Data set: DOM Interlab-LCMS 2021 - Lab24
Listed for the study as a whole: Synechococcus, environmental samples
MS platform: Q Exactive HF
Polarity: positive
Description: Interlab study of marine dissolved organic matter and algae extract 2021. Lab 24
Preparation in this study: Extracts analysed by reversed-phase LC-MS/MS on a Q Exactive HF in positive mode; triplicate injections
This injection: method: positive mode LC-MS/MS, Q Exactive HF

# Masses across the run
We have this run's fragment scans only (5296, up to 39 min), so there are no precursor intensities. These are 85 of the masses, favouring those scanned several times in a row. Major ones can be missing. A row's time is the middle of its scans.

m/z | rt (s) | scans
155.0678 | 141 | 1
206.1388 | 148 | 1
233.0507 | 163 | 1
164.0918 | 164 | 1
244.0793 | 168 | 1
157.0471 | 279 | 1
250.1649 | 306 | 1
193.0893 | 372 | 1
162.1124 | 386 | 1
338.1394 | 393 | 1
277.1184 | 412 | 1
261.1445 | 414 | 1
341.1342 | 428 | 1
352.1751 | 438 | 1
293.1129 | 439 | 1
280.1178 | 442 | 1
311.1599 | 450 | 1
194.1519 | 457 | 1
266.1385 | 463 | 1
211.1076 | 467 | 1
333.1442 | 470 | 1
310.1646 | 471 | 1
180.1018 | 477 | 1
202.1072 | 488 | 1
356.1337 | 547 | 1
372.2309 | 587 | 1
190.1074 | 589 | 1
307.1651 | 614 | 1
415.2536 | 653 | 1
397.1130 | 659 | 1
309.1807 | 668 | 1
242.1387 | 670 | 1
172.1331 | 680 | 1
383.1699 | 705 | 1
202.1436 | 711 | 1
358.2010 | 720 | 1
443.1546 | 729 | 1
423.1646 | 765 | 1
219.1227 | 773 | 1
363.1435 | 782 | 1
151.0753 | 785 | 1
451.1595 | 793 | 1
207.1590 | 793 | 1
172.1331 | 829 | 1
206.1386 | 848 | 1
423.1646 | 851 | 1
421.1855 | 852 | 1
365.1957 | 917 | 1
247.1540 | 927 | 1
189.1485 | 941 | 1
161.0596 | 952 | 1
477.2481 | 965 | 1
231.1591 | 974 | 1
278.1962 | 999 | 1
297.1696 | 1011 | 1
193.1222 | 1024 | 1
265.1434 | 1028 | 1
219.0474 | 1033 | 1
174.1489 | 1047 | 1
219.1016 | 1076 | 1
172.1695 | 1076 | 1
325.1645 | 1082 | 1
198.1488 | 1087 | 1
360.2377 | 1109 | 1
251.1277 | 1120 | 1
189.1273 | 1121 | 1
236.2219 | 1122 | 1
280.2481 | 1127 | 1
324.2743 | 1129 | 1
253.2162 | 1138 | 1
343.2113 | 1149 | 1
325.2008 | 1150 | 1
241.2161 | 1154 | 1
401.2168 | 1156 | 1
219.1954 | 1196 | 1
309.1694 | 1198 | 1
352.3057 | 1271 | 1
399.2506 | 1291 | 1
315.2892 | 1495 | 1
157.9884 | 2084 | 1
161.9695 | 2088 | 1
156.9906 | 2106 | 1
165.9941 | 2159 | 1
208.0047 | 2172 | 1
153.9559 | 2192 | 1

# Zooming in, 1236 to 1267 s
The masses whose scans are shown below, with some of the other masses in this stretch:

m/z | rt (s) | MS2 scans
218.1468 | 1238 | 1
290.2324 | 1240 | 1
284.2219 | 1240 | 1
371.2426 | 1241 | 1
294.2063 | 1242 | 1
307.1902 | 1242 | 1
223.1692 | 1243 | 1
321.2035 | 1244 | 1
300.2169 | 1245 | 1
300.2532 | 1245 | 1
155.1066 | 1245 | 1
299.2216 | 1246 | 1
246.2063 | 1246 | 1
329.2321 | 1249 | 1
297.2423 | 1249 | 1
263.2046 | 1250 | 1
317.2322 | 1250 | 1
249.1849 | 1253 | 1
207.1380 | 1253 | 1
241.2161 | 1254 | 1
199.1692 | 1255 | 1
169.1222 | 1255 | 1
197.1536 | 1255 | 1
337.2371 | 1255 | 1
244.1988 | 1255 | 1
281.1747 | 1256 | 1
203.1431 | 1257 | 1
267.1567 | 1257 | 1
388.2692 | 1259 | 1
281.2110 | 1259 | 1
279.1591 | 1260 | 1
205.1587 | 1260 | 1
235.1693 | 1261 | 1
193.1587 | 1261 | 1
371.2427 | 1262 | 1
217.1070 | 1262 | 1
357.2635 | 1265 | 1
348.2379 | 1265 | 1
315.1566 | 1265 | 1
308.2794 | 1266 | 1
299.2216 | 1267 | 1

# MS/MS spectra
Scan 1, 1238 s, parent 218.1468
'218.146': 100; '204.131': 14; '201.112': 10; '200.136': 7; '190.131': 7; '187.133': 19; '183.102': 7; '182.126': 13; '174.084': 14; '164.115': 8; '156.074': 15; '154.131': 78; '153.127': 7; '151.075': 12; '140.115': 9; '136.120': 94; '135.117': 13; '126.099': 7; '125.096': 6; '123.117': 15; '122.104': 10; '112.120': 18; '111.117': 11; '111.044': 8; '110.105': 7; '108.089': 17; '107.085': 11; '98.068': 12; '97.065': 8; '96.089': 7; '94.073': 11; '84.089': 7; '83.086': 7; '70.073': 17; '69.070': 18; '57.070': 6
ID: Composition C11H21O4+; not identified further. What was isolated is the M+1 isotope of that ion.

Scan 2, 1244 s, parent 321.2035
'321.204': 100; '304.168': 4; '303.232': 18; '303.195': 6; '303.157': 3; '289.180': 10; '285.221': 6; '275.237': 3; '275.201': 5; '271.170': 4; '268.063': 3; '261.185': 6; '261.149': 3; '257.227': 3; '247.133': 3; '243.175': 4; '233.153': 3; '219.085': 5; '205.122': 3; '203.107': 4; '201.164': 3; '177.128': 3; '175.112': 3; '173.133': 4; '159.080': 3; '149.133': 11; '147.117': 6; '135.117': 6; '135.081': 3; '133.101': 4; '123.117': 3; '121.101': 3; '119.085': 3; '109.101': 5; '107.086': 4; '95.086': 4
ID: Composition C17H30NaO4+; not identified further. Another ion of the same compound would help confirm this.

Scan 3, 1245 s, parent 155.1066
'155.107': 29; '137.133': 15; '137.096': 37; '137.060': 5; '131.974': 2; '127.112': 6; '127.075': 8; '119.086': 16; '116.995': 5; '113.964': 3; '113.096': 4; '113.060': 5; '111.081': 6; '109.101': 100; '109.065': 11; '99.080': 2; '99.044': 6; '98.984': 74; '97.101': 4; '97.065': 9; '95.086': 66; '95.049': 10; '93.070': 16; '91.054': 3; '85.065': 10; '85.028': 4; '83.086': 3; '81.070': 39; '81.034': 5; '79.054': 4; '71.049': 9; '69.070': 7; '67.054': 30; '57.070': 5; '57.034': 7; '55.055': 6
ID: Likely formula C9H14O2 ([M+H]+, ion C9H15O2+). Confidence 0.83.
Assigned peaks:
55.055: C4H7+
57.034: C3H5O+
57.070: C4H9+
67.054: C5H7+
69.070: C5H9+
71.049: C4H7O+
79.054: C6H7+
81.034: C5H5O+
81.070: C6H9+
85.065: C5H9O+
93.070: C7H9+
95.049: C6H7O+
95.086: C7H11+
97.065: C6H9O+
99.044: C5H7O2+
109.065: C7H9O+
109.101: C8H13+
111.081: C7H11O+
113.060: C6H9O2+
113.096: C7H13O+
119.086: C9H11+
127.075: C7H11O2+
127.112: C8H15O+
137.096: C9H13O+
155.107: C9H15O2+ precursor

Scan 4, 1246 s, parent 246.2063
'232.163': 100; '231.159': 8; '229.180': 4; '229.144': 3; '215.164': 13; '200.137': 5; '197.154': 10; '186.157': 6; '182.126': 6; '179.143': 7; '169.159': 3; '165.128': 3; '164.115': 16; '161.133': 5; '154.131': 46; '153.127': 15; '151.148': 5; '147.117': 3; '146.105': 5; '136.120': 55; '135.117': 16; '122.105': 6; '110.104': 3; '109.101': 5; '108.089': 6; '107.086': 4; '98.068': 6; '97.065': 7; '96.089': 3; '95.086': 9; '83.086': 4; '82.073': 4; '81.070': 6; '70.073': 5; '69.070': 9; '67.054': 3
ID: Likely formula C13H24O3 ([M+NH4]+, ion C13H28NO3+). Much of the strong signal is not assigned to this ion.

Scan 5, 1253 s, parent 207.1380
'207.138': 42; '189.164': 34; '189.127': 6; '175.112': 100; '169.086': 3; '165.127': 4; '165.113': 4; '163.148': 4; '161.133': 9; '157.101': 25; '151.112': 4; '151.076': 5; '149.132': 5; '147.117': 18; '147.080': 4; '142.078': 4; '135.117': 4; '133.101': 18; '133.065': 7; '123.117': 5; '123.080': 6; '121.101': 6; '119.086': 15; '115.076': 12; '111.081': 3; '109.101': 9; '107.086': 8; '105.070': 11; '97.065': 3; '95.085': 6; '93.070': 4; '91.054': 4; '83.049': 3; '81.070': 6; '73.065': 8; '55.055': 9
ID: Composition C13H19O2+; not identified further. Confidence 1.00.
Assigned peaks:
55.055: C4H7+
73.065: C4H9O+
81.070: C6H9+
95.085: C7H11+
105.070: C8H9+
107.086: C8H11+
109.101: C8H13+
115.076: C6H11O2+
119.086: C9H11+
121.101: C9H13+
123.080: C8H11O+
123.117: C9H15+
133.065: C9H9O+
133.101: C10H13+
147.117: C11H15+
149.132: C11H17+
151.076: C9H11O2+
151.112: C10H15O+
157.101: C12H13+
161.133: C12H17+
175.112: C12H15O+
189.127: C13H17O+
207.138: C13H19O2+ precursor

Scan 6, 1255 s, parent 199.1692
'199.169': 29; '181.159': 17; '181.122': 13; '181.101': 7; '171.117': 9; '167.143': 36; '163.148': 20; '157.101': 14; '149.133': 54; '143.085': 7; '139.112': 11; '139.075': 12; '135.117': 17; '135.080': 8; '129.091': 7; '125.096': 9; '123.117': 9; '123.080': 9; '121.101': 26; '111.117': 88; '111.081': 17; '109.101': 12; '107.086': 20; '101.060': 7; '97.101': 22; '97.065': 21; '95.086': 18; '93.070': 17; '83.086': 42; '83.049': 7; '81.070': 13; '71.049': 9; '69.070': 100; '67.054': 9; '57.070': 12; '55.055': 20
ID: Likely formula C12H22O2 ([M+H]+, ion C12H23O2+). Confidence 0.93.
Assigned peaks:
55.055: C4H7+
57.070: C4H9+
67.054: C5H7+
69.070: C5H9+
71.049: C4H7O+
81.070: C6H9+
83.049: C5H7O+
83.086: C6H11+
93.070: C7H9+
95.086: C7H11+
97.065: C6H9O+
97.101: C7H13+
101.060: C5H9O2+
107.086: C8H11+
109.101: C8H13+
111.081: C7H11O+
111.117: C8H15+
121.101: C9H13+
123.117: C9H15+
125.096: C8H13O+
129.091: C7H13O2+
135.117: C10H15+
139.112: C9H15O+
149.133: C11H17+
163.148: C12H19+
167.143: C11H19O+
181.159: C12H21O+
199.169: C12H23O2+ precursor

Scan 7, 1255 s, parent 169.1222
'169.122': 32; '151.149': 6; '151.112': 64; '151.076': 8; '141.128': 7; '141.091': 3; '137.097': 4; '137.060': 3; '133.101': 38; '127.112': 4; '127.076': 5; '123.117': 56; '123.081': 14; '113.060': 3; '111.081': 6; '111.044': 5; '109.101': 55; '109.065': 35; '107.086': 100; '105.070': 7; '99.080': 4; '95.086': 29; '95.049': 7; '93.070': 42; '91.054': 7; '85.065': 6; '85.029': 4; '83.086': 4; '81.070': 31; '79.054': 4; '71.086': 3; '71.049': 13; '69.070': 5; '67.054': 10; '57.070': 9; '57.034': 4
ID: Composition C10H17O2+; not identified further. Confidence 1.00.
Assigned peaks:
57.070: C4H9+
67.054: C5H7+
69.070: C5H9+
71.049: C4H7O+
81.070: C6H9+
83.086: C6H11+
85.029: C4H5O2+
85.065: C5H9O+
91.054: C7H7+
93.070: C7H9+
95.049: C6H7O+
95.086: C7H11+
99.080: C6H11O+
105.070: C8H9+
107.086: C8H11+
109.065: C7H9O+
109.101: C8H13+
111.044: C6H7O2+
111.081: C7H11O+
123.081: C8H11O+
123.117: C9H15+
127.076: C7H11O2+
133.101: C10H13+
141.128: C9H17O+
151.112: C10H15O+
169.122: C10H17O2+ precursor

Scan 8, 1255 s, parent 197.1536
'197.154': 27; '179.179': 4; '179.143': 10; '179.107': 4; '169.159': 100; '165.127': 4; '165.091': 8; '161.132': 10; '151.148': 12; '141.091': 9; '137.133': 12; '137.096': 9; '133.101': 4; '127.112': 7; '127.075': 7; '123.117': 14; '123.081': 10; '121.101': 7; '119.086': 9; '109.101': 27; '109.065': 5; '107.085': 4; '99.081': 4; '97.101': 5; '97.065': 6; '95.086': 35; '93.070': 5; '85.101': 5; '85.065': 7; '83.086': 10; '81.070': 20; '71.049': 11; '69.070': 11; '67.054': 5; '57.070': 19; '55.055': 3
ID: Tentatively 5-oxododecanoic Acid, CCCCCCCC(=O)CCCC(=O)O or a related isomer (C12H22O3, [M+H-H2O]+). Confidence 0.51.
Assigned peaks:
57.070: C4H9+
67.054: C5H7+
69.070: C5H9+
71.049: C4H7O+
81.070: C6H9+
83.086: C6H11+
85.065: C5H9O+
85.101: C6H13+
93.070: C7H9+
95.086: C7H11+
97.065: C6H9O+
97.101: C7H13+
109.065: C7H9O+
109.101: C8H13+
119.086: C9H11+
121.101: C9H13+
123.081: C8H11O+
123.117: C9H15+
127.075: C7H11O2+
127.112: C8H15O+
137.096: C9H13O+
137.133: C10H17+
141.091: C8H13O2+
151.148: C11H19+
161.132: C12H17+
165.127: C11H17O+
169.159: C11H21O+
179.143: C12H19O+
197.154: C12H21O2+ precursor
Ranked candidates for C12H22O3 [M+H-H2O]+:
5-oxododecanoic Acid, CCCCCCCC(=O)CCCC(=O)O, p=0.43
4-keto lauric acid, CCCCCCCCC(=O)CCC(=O)O, p=0.03
other, p=0.54

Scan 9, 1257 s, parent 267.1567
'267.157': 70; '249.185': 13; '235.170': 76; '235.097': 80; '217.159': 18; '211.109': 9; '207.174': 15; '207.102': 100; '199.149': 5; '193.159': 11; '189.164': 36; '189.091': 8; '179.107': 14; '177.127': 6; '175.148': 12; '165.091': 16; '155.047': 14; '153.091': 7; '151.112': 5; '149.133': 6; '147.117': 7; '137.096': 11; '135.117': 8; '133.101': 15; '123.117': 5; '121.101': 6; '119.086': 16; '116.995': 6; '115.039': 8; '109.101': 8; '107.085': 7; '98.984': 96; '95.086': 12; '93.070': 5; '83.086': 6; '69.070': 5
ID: Composition C13H24NaO4+; not identified further. Another ion of the same compound would help confirm this. Much of the strong signal is not assigned to this ion.

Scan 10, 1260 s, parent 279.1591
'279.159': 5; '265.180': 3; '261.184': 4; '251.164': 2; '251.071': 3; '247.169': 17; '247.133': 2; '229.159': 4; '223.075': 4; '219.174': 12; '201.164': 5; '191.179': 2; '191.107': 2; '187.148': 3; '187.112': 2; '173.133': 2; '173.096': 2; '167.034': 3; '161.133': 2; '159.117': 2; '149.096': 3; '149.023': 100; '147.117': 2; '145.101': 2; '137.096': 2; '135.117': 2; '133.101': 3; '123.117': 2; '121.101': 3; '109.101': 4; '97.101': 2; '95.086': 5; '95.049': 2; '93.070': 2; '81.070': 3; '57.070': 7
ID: Tentatively Butyl isobutyl phthalate, CCCCOC(=O)c1ccccc1C(=O)OCC(C)C or a related isomer (C16H22O4, [M+H]+). Confidence 0.52.
Assigned peaks:
57.070: C4H9+
95.086: C7H11+
149.023: C8H5O3+
201.164: C15H21+
279.159: C16H23O4+ precursor

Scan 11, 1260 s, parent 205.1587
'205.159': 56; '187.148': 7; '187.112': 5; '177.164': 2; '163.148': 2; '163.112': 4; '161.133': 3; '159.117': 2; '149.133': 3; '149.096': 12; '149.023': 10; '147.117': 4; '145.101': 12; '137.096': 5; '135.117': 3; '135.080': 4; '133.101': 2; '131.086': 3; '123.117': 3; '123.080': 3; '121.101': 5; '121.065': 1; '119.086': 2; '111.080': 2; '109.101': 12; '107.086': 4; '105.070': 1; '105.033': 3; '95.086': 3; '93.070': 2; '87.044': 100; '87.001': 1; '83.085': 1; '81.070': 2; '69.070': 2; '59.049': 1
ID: Composition C14H21O+; not identified further. Much of the strong signal is not assigned to this ion.

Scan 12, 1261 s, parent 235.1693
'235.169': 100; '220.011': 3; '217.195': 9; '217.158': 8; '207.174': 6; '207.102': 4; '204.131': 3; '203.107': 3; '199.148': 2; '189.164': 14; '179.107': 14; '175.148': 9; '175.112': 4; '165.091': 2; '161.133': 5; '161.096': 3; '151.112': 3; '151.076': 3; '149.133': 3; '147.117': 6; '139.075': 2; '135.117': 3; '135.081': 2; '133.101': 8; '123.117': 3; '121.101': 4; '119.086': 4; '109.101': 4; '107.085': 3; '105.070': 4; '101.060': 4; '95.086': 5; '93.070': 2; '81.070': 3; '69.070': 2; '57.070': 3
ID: Likely formula C15H22O2 ([M+H]+, ion C15H23O2+). Confidence 0.84.
Assigned peaks:
57.070: C4H9+
69.070: C5H9+
81.070: C6H9+
93.070: C7H9+
95.086: C7H11+
101.060: C5H9O2+
105.070: C8H9+
107.085: C8H11+
109.101: C8H13+
119.086: C9H11+
121.101: C9H13+
123.117: C9H15+
133.101: C10H13+
135.081: C9H11O+
135.117: C10H15+
139.075: C8H11O2+
147.117: C11H15+
149.133: C11H17+
151.076: C9H11O2+
151.112: C10H15O+
161.096: C11H13O+
161.133: C12H17+
165.091: C10H13O2+
175.112: C12H15O+
175.148: C13H19+
179.107: C11H15O2+
189.164: C14H21+
199.148: C15H19+
207.174: C14H23O+
217.158: C15H21O+
235.169: C15H23O2+ precursor
Ranked candidates for C15H22O2 [M+H]+:
Valerenic acid, CC(=CC1CCC(C)C2CCC(C)=C12)C(=O)O, p=0.45
CC1CCC2C(C(=O)O)=CC3CC(C)(C)CC132, p=0.06
CC1=C2CCC(C(=O)O)C23CCC(C3)C1(C)C, p=0.04
other, p=0.45

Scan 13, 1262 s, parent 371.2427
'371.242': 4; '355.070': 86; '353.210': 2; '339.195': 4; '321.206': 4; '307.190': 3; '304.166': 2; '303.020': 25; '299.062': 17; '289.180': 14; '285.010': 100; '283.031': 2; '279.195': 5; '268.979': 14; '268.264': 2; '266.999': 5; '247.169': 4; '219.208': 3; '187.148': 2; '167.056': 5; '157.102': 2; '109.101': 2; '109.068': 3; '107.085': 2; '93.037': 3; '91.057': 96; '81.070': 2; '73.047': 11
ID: Likely siloxane background ion. Confidence 0.95.

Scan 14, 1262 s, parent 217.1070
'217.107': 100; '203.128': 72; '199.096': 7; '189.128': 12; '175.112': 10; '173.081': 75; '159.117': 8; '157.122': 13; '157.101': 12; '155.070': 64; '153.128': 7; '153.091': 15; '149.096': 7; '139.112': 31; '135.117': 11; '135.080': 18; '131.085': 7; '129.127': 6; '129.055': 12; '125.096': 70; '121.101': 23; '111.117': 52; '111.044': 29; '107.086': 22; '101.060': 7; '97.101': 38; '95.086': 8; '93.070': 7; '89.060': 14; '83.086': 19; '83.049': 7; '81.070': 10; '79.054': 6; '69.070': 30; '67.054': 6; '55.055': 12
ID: Likely formula C10H16O5 ([M+H]+, ion C10H17O5+). Confidence 0.78.
Assigned peaks:
55.055: C4H7+
67.054: C5H7+
69.070: C5H9+
79.054: C6H7+
81.070: C6H9+
83.049: C5H7O+
83.086: C6H11+
89.060: C4H9O2+
93.070: C7H9+
95.086: C7H11+
97.101: C7H13+
101.060: C5H9O2+
107.086: C8H11+
111.044: C6H7O2+
111.117: C8H15+
121.101: C9H13+
125.096: C8H13O+
129.055: C6H9O3+
129.127: C8H17O+
135.080: C9H11O+
139.112: C9H15O+
153.091: C9H13O2+
155.070: C8H11O3+
173.081: C8H13O4+
199.096: C10H15O4+
217.107: C10H17O5+ precursor
Ranked candidates:
Lactone G (AA-DEG), O=C1CCCCC(=O)OCCOCCO1 as [M+H]+, p=0.12
bis(2-hydroxyethyl) hexanedioate, O=C(CCCCC(=O)OCCO)OCCO as [M+H-H2O]+, p=0.05
6-[2-(2-hydroxyethoxy)ethoxy]-6-oxohexanoic acid, O=C(O)CCCCC(=O)OCCOCCO as [M+H-H2O]+, p=0.04
other, p=0.79

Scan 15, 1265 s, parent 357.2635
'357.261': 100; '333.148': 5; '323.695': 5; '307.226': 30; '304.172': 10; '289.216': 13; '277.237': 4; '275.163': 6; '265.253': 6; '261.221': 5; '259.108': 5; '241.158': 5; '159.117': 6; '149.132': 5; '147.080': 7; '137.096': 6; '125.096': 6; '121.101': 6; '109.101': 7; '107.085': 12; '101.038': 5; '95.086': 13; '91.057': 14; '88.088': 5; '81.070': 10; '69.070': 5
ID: By mass alone: 137.096 C9H13O+, 125.096 C8H13O+, 121.101 C9H13+, 109.101 C8H13+, 107.085 C8H11+, 95.086 C7H11+, 81.070 C6H9+, 69.070 C5H9+.

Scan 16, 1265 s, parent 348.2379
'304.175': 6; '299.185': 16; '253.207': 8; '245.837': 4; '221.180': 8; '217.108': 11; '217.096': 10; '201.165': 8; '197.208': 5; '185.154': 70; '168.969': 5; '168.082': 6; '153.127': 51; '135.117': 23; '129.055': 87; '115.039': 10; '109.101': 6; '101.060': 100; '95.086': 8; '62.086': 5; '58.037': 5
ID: Tentatively 6-(5-hexoxy-5-oxopentanoyl)oxyhexanoic acid, CCCCCCOC(=O)CCCC(=O)OCCCCCC(=O)O or a related isomer (C17H30O6, [M+NH4]+). Confidence 0.52.
Assigned peaks:
95.086: C7H11+
101.060: C5H9O2+
109.101: C8H13+
115.039: C5H7O3+
129.055: C6H9O3+
135.117: C10H15+
153.127: C10H17O+
168.082: C12H10N+
185.154: C11H21O2+
201.165: C15H21+
217.108: C10H17O5+
299.185: C16H27O5+
304.175: C14H26NO6+

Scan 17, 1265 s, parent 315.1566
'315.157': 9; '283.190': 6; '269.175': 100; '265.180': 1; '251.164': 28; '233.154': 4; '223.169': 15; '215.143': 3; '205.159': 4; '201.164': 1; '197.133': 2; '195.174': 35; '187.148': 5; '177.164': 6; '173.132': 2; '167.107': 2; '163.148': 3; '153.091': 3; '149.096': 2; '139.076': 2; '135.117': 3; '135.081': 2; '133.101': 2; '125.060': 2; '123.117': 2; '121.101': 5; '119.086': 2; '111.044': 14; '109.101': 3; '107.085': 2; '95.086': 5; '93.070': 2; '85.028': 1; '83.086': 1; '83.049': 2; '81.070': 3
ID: Likely formula C17H24O4 ([M+Na]+, ion C17H24NaO4+). Much of the strong signal is not assigned to this ion.

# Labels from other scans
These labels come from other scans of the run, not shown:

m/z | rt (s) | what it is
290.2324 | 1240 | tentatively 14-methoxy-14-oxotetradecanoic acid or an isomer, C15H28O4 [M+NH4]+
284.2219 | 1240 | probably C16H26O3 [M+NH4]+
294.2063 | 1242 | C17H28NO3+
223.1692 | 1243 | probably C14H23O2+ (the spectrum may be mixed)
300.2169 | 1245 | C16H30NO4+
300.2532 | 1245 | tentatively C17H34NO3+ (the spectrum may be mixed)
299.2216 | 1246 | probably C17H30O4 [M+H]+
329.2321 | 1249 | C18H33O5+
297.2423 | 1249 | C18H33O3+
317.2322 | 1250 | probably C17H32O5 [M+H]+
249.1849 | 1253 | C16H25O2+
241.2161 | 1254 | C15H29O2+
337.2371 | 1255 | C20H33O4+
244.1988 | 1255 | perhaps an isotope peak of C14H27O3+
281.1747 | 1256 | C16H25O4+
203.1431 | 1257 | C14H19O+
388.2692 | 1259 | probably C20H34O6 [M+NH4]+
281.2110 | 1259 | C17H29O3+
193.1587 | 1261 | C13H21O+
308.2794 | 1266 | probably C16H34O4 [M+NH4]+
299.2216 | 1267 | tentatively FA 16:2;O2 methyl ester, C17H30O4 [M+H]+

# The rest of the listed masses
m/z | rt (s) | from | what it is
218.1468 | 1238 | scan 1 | perhaps an isotope peak of C11H21O4+
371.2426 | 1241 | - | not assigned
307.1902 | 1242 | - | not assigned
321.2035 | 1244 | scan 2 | probably C17H30NaO4+
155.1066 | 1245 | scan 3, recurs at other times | probably C9H14O2 [M+H]+ (perhaps background, or a peak's tail)
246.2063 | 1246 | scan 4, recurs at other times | probably C13H24O3 [M+NH4]+ (the spectrum may be mixed) (perhaps background, or a peak's tail)
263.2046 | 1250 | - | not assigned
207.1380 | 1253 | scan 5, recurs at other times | C13H19O2+ (perhaps background, or a peak's tail)
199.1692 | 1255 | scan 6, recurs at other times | probably C12H22O2 [M+H]+ (perhaps background, or a peak's tail)
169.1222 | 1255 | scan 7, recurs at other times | C10H17O2+ (perhaps background, or a peak's tail)
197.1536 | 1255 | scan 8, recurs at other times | tentatively 5-oxododecanoic Acid or an isomer, C12H22O3 [M+H-H2O]+ (perhaps background, or a peak's tail)
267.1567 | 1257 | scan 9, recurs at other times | probably C13H24NaO4+ (the spectrum may be mixed) (perhaps background, or a peak's tail)
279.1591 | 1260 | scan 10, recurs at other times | tentatively Butyl isobutyl phthalate or an isomer, C16H22O4 [M+H]+, usually a lab contaminant (perhaps background, or a peak's tail)
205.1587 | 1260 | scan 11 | probably C14H21O+ (the spectrum may be mixed)
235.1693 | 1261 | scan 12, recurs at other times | probably C15H22O2 [M+H]+ (perhaps background, or a peak's tail)
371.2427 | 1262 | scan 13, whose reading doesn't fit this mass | not assigned
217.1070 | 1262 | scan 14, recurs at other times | probably C10H16O5 [M+H]+ (perhaps background, or a peak's tail)
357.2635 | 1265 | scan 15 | not assigned
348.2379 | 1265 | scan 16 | tentatively 6-(5-hexoxy-5-oxopentanoyl)oxyhexanoic acid or an isomer, C17H30O6 [M+NH4]+, usually a lab contaminant
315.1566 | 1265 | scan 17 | probably C17H24O4 [M+Na]+ (the spectrum may be mixed)